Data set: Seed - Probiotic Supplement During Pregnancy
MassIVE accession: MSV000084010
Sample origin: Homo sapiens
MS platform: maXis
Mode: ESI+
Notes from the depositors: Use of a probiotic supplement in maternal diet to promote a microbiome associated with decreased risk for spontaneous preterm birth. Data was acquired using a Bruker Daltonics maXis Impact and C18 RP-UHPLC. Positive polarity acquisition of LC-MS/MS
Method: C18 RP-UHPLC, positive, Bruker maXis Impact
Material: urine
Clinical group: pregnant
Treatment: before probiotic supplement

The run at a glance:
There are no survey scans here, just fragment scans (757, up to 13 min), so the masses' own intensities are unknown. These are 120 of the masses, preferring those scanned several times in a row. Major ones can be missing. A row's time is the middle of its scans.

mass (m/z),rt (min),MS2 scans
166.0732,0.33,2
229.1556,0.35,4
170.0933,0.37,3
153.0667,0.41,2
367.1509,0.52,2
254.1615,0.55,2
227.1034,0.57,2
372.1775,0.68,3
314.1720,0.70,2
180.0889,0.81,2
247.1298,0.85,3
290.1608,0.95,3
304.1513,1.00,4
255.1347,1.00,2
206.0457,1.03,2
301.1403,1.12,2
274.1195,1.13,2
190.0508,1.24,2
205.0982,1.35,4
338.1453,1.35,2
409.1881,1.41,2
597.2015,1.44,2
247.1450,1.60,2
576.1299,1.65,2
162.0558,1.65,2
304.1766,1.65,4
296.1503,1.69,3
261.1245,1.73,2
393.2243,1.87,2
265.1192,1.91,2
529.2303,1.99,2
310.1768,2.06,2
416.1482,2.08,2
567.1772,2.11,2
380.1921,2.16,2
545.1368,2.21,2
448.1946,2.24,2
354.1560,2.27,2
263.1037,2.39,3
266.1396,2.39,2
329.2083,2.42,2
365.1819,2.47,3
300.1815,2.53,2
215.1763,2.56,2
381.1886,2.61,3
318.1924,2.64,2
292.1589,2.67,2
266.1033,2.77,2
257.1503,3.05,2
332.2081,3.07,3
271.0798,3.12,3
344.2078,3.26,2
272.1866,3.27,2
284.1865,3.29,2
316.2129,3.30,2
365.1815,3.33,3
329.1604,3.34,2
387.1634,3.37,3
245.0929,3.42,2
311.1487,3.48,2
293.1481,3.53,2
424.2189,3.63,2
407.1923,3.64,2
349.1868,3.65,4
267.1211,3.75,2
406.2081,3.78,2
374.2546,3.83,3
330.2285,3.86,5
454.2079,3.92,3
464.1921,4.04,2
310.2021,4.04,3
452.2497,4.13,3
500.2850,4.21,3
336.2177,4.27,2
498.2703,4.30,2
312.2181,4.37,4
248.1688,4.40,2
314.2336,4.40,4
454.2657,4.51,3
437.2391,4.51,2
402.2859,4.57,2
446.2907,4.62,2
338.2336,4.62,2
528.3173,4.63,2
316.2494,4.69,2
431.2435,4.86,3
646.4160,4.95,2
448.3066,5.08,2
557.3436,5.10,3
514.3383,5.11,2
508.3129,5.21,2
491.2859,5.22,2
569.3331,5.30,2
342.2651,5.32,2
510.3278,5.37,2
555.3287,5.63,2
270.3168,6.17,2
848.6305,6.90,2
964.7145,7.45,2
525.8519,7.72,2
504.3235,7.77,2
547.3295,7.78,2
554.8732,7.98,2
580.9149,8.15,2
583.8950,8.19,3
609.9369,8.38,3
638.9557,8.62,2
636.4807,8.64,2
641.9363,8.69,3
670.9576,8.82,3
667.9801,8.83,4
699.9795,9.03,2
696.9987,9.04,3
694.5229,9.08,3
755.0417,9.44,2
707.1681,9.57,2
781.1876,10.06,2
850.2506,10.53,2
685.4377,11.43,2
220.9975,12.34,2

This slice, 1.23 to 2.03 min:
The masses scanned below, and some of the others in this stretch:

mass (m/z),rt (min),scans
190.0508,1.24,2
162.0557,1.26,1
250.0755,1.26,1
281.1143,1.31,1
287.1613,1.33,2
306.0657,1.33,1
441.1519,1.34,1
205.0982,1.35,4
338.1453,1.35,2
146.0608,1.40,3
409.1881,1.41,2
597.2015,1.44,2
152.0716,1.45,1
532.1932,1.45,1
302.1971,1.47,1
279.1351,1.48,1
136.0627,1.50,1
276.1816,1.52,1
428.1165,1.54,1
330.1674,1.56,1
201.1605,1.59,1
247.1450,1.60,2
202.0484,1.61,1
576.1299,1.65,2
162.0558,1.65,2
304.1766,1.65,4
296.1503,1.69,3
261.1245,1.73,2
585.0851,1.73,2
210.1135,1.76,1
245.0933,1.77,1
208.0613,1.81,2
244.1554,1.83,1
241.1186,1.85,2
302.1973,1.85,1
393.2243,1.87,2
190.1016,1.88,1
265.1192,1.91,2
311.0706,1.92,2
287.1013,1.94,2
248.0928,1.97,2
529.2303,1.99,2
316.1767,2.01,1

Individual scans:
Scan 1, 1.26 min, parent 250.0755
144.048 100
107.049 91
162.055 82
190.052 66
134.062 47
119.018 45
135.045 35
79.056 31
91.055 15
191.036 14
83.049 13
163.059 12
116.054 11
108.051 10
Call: Peaks explained: 162.055 C9H8NO2+, 144.048 C6H10NOS+, 135.045 C8H7O2+, 134.062 C8H8NO+, 119.018 C4H7O2S+, 107.049 C7H7O+. Best ion formula, uncertain: C9H16NO5S+.
Structure candidates for C9H15NO5S [M+H]+, most likely first: CC(=O)NC(CSCC(C)C(=O)O)C(=O)O (39%); not listed (61%)

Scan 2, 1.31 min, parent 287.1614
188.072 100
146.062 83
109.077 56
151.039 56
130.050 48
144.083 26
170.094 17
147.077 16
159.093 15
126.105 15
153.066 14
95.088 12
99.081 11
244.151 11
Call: Fragment formulas: 188.072 C11H10NO2+, 151.039 C8H7O3+, 146.062 C9H8NO+, 109.077 C6H9N2+. Ion C13H23N2O5+, likely [M+H]+ of C13H22N2O5; structure open. Likely class: Carboxylic acids and derivatives.

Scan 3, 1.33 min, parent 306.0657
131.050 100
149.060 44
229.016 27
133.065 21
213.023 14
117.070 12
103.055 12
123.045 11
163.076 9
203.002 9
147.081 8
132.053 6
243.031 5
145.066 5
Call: Assigned ions: 213.023 C9H9O4S+, 149.060 C9H9O2+, 133.065 C9H9O+, 131.050 C9H7O+. Best ion formula, uncertain: C11H16NO7S+.
Structure candidates for C11H12O7S [M+NH4]+, most likely first: O=C1CCC(Cc2ccc(O)c(OS(=O)(=O)O)c2)O1 (8%); O=C1CCC(Cc2ccc(OS(=O)(=O)O)c(O)c2)O1 (4%); not listed (88%)

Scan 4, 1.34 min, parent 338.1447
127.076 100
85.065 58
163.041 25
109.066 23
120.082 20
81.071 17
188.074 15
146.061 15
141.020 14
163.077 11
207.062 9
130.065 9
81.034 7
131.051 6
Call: Best ion formula, uncertain: C13H24NO9+. A better scan would help confirm this.

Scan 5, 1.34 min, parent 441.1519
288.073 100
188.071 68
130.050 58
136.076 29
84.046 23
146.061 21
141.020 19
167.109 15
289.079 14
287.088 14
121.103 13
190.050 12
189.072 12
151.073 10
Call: Peaks explained: 288.073 C11H14NO8+, 188.071 C11H10NO2+. Best ion formula, uncertain: C19H25N2O10+. Likely class: Carboxylic acids and derivatives.

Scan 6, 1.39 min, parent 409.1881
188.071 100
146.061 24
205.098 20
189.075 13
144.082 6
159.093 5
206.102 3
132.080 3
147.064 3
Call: Peaks explained: 205.098 C11H13N2O2+, 188.071 C11H10NO2+, 146.061 C9H8NO+. Ion formula C22H25N4O4+; adduct and structure open. Likely class: Indoles and derivatives.

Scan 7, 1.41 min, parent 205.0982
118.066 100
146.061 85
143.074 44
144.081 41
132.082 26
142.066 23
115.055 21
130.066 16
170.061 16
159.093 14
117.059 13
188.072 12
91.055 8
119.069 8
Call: Fragments: 146.061 C9H8NO+, 118.066 C8H8N+. C11H12N2O2, seen as [M+H]+. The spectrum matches Tryptophan, NC(Cc1c[nH]c2ccccc12)C(=O)O (MSI level 2). Class: Organoheterocyclic compounds > Indoles and derivatives.

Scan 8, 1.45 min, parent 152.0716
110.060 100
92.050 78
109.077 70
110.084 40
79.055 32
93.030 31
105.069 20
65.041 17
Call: Precursor loses C2H4O2 to 92.050. Assigned product ions: 92.050 C6H6N+, 79.055 C6H7+. Ion C8H10NO2+, likely [M+H]+ of C8H9NO2; structure open.

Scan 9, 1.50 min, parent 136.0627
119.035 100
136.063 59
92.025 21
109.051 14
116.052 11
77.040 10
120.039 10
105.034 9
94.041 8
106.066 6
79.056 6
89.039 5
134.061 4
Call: Precursor loses NH3 to 119.035, HCN to 109.051. Best ion formula, uncertain: C5H6N5+. The call may need more than this one scan.

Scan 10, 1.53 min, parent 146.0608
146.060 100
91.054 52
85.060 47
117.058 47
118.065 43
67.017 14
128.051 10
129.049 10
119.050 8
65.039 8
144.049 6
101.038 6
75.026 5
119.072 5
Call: Ion formula C9H8NO+; adduct and structure open. May be an in-source fragment.

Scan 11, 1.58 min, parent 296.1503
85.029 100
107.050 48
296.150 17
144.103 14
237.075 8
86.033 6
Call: Fragment formulas: 144.103 C7H14NO2+, 107.050 C7H7O+, 85.029 C4H5O2+. Ion formula C15H22NO5+; adduct and structure open. Likely class: Fatty Acyls.
Structure candidates for C15H21NO5 [M+H]+, most likely first: 4-hydroxyphenylacetoylcarnitine, C[N+](C)(C)CC(CC(=O)[O-])OC(=O)Cc1ccc(O)cc1 (28%); C[N+](C)(C)CC(CC(=O)[O-])OC(=O)Cc1cccc(O)c1 (in silico) (3%); not listed (69%)

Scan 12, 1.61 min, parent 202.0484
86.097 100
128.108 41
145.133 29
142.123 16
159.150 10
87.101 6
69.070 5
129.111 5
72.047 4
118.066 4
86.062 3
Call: Ion formula C9H9NNaO3+; adduct and structure open. Another ion of the same compound would help confirm this. Much of the strong signal is not assigned to this ion.

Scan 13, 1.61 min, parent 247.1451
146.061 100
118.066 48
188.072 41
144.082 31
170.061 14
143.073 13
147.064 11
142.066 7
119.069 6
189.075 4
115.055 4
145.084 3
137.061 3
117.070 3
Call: Assigned product ions: 188.072 C11H10NO2+, 146.061 C9H8NO+, 144.082 C10H10N+, 118.066 C8H8N+. Ion formula C14H19N2O2+; adduct and structure open. Likely class: Carboxylic acids and derivatives.

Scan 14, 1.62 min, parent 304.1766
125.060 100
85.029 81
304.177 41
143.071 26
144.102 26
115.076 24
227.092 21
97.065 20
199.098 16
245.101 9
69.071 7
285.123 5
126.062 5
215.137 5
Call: Peaks explained: 125.060 C7H9O2+, 85.029 C4H5O2+. acylcarnitine; CAR 7:1;O2; C14H25NO6; [M+H]+.

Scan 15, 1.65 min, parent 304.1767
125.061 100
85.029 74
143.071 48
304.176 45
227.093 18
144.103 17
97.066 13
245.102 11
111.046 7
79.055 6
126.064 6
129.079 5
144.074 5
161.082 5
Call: Fragments: 227.093 C11H15O5+, 144.103 C7H14NO2+, 143.071 C7H11O3+, 125.061 C7H9O2+, 97.066 C6H9O+, 85.029 C4H5O2+. Lipid: CAR 7:1;O2 (C14H25NO6, [M+H]+).

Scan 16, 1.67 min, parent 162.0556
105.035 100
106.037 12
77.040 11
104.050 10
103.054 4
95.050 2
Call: Assigned ions: 105.035 C7H5O+, 104.050 C7H6N+, 77.040 C6H5+. Ion formula C9H8NO2+; adduct and structure open. May be an in-source fragment.

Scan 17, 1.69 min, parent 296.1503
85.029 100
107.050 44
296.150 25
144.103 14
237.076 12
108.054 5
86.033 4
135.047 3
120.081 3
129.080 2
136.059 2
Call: Peaks explained: 144.103 C7H14NO2+, 107.050 C7H7O+, 85.029 C4H5O2+. Ion formula C15H22NO5+; adduct and structure open. Likely class: Fatty Acyls.
Structure candidates for C15H21NO5 [M+H]+, most likely first: 4-hydroxyphenylacetoylcarnitine, C[N+](C)(C)CC(CC(=O)[O-])OC(=O)Cc1ccc(O)cc1 (28%); C[N+](C)(C)CC(CC(=O)[O-])OC(=O)Cc1cccc(O)c1 (in silico) (3%); not listed (69%)

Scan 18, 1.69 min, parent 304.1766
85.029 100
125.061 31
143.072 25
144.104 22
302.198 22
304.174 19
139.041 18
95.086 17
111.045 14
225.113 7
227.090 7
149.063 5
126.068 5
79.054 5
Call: Peaks explained: 143.072 C7H11O3+, 125.061 C7H9O2+, 85.029 C4H5O2+. Lipid: CAR 7:1;O2 (C14H25NO6, [M+H]+).

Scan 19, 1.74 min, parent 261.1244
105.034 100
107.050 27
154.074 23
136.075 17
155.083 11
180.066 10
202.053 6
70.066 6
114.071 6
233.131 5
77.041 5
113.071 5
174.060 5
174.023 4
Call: Fragments: 180.066 C9H10NO3+, 155.083 C7H11N2O2+, 136.075 C8H10NO+, 107.050 C7H7O+, 105.034 C7H5O+, 70.066 C4H8N+. [M+H]+ of C14H16N2O3; probably cyclo(tyrosyl-prolyl), O=C1NC(Cc2ccc(O)cc2)C(=O)N2CCCC12 or a near isomer. Likely class: Carboxylic acids and derivatives.

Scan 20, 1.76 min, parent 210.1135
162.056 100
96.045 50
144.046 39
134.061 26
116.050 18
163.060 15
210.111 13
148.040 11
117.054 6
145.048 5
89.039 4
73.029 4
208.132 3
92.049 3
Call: Fragments: 162.056 C9H8NO2+, 144.046 C9H6NO+, 96.045 C5H6NO+. Ion formula C11H16NO3+; adduct and structure open.

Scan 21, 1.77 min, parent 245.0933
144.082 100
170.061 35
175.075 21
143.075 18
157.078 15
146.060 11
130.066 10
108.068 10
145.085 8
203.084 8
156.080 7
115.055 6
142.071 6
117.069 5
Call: Precursor loses C2H5NO2 to 170.061. Tentative formulas, best first: C13H13N2O3+, score 0.55. If right, neutral C13H12N2O3, [M+H]+. Assuming C13H13N2O3+: fragments: 175.075 C11H11O2+, 170.061 C11H8NO+, 144.082 C10H10N+, 130.066 C9H8N+, 115.055 C9H7+. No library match.

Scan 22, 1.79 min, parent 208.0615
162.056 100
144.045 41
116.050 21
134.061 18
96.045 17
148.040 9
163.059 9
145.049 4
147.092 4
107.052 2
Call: Assigned ions: 162.056 C9H8NO2+, 144.045 C9H6NO+, 134.061 C8H8NO+. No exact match. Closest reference: 2-oxo-1,2,3,4-tetrahydroquinoline-4-carboxylic acid, O=C1CC(C(=O)O)c2ccccc2N1 ([M+H]+ 192.0655), shifted by +15.9949 (+O). Ion C10H10NO4+, neutral C10H9NO4. Most simply an extra oxygen (hydroxylated or oxidized form), position undetermined. The formula is firmer than the structure.

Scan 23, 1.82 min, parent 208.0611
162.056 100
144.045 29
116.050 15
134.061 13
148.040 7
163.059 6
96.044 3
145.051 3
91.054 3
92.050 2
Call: Ion C10H10NO4+, likely [M+H]+ of C10H9NO4; structure open. Likely class: Indoles and derivatives.
Structure candidates for C10H9NO4 [M+H]+, most likely first: 2-(7-hydroxy-2-oxo-1,3-dihydroindol-3-yl)acetic acid, O=C(O)CC1C(=O)Nc2c(O)cccc21 (14%); 2-(6-hydroxy-2-oxo-1,3-dihydroindol-3-yl)acetic acid, O=C(O)CC1C(=O)Nc2cc(O)ccc21 (5%); 2-(5-hydroxy-2-oxo-1,3-dihydroindol-3-yl)acetic acid, O=C(O)CC1C(=O)Nc2ccc(O)cc21 (in silico) (3%); not listed (78%)

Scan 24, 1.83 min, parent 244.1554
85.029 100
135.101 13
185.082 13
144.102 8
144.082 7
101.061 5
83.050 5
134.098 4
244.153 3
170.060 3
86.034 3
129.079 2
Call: Fragments: 185.082 C9H13O4+, 85.029 C4H5O2+. Lipid: CAR 5:1 (C12H21NO4, [M+H]+).

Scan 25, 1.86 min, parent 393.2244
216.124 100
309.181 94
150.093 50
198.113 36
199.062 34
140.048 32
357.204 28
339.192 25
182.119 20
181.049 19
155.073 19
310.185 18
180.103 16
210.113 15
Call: Assigned product ions: 357.204 C17H29N2O6+, 309.181 C16H25N2O4+, 216.124 C10H18NO4+, 199.062 C9H11O5+, 198.113 C10H16NO3+, 150.093 C9H12NO+. Ion C17H33N2O8+, likely [M+H]+ of C17H32N2O8; structure open. Likely class: Carboxylic acids and derivatives.

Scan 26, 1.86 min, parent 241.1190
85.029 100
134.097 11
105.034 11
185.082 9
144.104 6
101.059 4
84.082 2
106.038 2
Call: Best ion formula, uncertain: C11H17N2O4+. A better scan would help confirm this.

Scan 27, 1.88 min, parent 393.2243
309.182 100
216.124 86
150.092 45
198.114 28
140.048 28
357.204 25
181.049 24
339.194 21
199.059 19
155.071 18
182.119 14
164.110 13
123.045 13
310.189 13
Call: Fragment formulas: 309.182 C16H25N2O4+, 216.124 C10H18NO4+, 150.092 C9H12NO+. Ion C17H33N2O8+, likely [M+H]+ of C17H32N2O8; structure open. Likely class: Carboxylic acids and derivatives.

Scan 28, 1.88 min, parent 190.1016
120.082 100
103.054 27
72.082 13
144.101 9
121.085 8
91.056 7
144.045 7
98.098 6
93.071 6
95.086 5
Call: By mass alone: 95.086 C7H11+. No confident formula. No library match.

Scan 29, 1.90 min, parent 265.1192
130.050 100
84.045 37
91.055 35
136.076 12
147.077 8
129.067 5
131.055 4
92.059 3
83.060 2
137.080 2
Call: Putatively Phenylacetylglutamine (C13H16N2O4, [M+H]+): NC(=O)CCC(NC(=O)Cc1ccccc1)C(=O)O. Belongs to Carboxylic acids and derivatives.

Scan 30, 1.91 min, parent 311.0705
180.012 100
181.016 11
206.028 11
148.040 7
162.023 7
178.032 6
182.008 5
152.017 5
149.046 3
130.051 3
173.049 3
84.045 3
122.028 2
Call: Assigned ions: 206.028 C10H8NO2S+, 180.012 C8H6NO2S+, 162.023 C5H8NO3S+, 152.017 C7H6NOS+, 148.040 C8H6NO2+. Ion C13H15N2O5S+, likely [M+H]+ of C13H14N2O5S; structure open. Likely class: Carboxylic acids and derivatives.

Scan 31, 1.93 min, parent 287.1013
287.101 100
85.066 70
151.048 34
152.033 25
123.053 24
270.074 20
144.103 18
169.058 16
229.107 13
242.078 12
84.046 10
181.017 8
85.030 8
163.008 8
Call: Elutes with scan 29, and together they fit one molecule, C13H16N2O4, as [M+H]+ there and [M+Na]+ here. Precursor loses NH3 to 270.074. Fragments: 152.033 C5H7NNaO3+, 151.048 C5H8N2NaO2+, 85.066 C5H9O+. Likely Phenylacetylglutamine, NC(=O)CCC(NC(=O)Cc1ccccc1)C(=O)O (C13H16N2O4, [M+Na]+). Likely class: Carboxylic acids and derivatives.
Structure candidates for C13H16N2O4 [M+Na]+, most likely first: Phenylacetylglutamine, NC(=O)CCC(NC(=O)Cc1ccccc1)C(=O)O (84%); not listed (16%)

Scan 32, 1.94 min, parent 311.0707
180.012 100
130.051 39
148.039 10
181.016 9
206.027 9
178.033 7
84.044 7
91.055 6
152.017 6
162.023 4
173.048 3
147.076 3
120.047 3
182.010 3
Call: Assigned product ions: 206.027 C10H8NO2S+, 180.012 C8H6NO2S+, 148.039 C8H6NO2+, 130.051 C5H8NO3+. Ion C13H15N2O5S+, likely [M+H]+ of C13H14N2O5S; structure open. Likely class: Carboxylic acids and derivatives.

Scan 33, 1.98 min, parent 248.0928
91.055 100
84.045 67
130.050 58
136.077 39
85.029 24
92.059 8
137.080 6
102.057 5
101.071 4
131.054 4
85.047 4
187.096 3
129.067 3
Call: Fragments: 136.077 C8H10NO+, 130.050 C5H8NO3+, 91.055 C7H7+, 84.045 C4H6NO+. [M+H-H2O]+ of C13H15NO5; a weak lead is N-Phenylacetylglutamic acid, O=C(O)CCC(NC(=O)Cc1ccccc1)C(=O)O or something close to it. Likely class: Carboxylic acids and derivatives.
Structure candidates for C13H15NO5 [M+H-H2O]+, most likely first: N-Phenylacetylglutamic acid, O=C(O)CCC(NC(=O)Cc1ccccc1)C(=O)O (44%); not listed (56%)

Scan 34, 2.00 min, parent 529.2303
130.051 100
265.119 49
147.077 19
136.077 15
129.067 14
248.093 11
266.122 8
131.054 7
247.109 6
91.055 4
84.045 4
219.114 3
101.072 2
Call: Comes out with scan 29, and the two masses fit one molecule, C13H16N2O4, as [M+H]+ there and [2M+H]+ here. So this ion is probably C26H33N4O8+.

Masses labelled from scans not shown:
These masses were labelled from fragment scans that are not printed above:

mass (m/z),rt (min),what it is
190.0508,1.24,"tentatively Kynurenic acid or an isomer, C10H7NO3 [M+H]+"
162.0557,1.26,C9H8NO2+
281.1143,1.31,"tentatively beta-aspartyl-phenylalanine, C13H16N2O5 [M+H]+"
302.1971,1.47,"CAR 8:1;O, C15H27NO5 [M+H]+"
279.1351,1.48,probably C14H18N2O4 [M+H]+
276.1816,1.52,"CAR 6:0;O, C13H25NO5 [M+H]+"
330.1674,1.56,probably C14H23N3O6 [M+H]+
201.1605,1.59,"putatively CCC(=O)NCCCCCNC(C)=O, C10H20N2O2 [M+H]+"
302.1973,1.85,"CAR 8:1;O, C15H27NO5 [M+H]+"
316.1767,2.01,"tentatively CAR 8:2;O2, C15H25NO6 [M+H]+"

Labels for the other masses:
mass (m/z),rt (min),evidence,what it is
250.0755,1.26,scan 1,tentatively C9H16NO5S+
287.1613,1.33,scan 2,probably C13H22N2O5 [M+H]+
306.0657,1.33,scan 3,tentatively C11H16NO7S+
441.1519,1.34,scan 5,tentatively C19H25N2O10+
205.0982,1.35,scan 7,"putatively Tryptophan, C11H12N2O2 [M+H]+"
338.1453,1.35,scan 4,tentatively C13H24NO9+
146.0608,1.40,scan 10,C9H8NO+
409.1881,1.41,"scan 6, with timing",probably [2M+H]+ of the molecule that gives 205.0982 (putatively Tryptophan)
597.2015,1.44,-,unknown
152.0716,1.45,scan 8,probably C8H9NO2 [M+H]+
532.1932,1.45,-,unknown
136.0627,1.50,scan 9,tentatively C5H6N5+
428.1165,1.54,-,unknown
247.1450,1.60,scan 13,C14H19N2O2+
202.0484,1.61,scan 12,probably C9H9NNaO3+ (the spectrum may be mixed)
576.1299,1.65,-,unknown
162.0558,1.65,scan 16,C9H8NO2+
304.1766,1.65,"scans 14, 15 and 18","CAR 7:1;O2, C14H25NO6 [M+H]+"
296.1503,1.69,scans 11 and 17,C15H22NO5+
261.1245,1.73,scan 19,"likely cyclo(tyrosyl-prolyl) or an isomer, C14H16N2O3 [M+H]+"
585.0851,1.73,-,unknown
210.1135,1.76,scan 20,C11H16NO3+
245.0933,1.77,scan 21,unknown
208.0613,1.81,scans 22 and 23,probably C10H9NO4 [M+H]+
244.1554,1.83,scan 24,"CAR 5:1, C12H21NO4 [M+H]+"
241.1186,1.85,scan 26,tentatively C11H17N2O4+
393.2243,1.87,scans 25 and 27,probably C17H32N2O8 [M+H]+
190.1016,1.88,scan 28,unknown
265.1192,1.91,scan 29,"putatively Phenylacetylglutamine, C13H16N2O4 [M+H]+"
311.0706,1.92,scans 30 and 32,probably C13H14N2O5S [M+H]+
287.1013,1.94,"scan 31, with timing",probably [M+Na]+ of the molecule that gives 265.1192 (putatively Phenylacetylglutamine)
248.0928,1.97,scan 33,"tentatively N-Phenylacetylglutamic acid or an isomer, C13H15NO5 [M+H-H2O]+"
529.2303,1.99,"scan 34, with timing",probably [2M+H]+ of the molecule that gives 265.1192 (putatively Phenylacetylglutamine)

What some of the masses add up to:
- At 1.35 min, 2 masses probably come from one molecule, putatively Tryptophan (C11H12N2O2): 205.0982 [M+H]+ and 409.1881 [2M+H]+.
- At 1.91 min, 3 masses probably come from one molecule, putatively Phenylacetylglutamine (C13H16N2O4): 265.1192 [M+H]+, 287.1013 [M+Na]+ and 529.2303 [2M+H]+.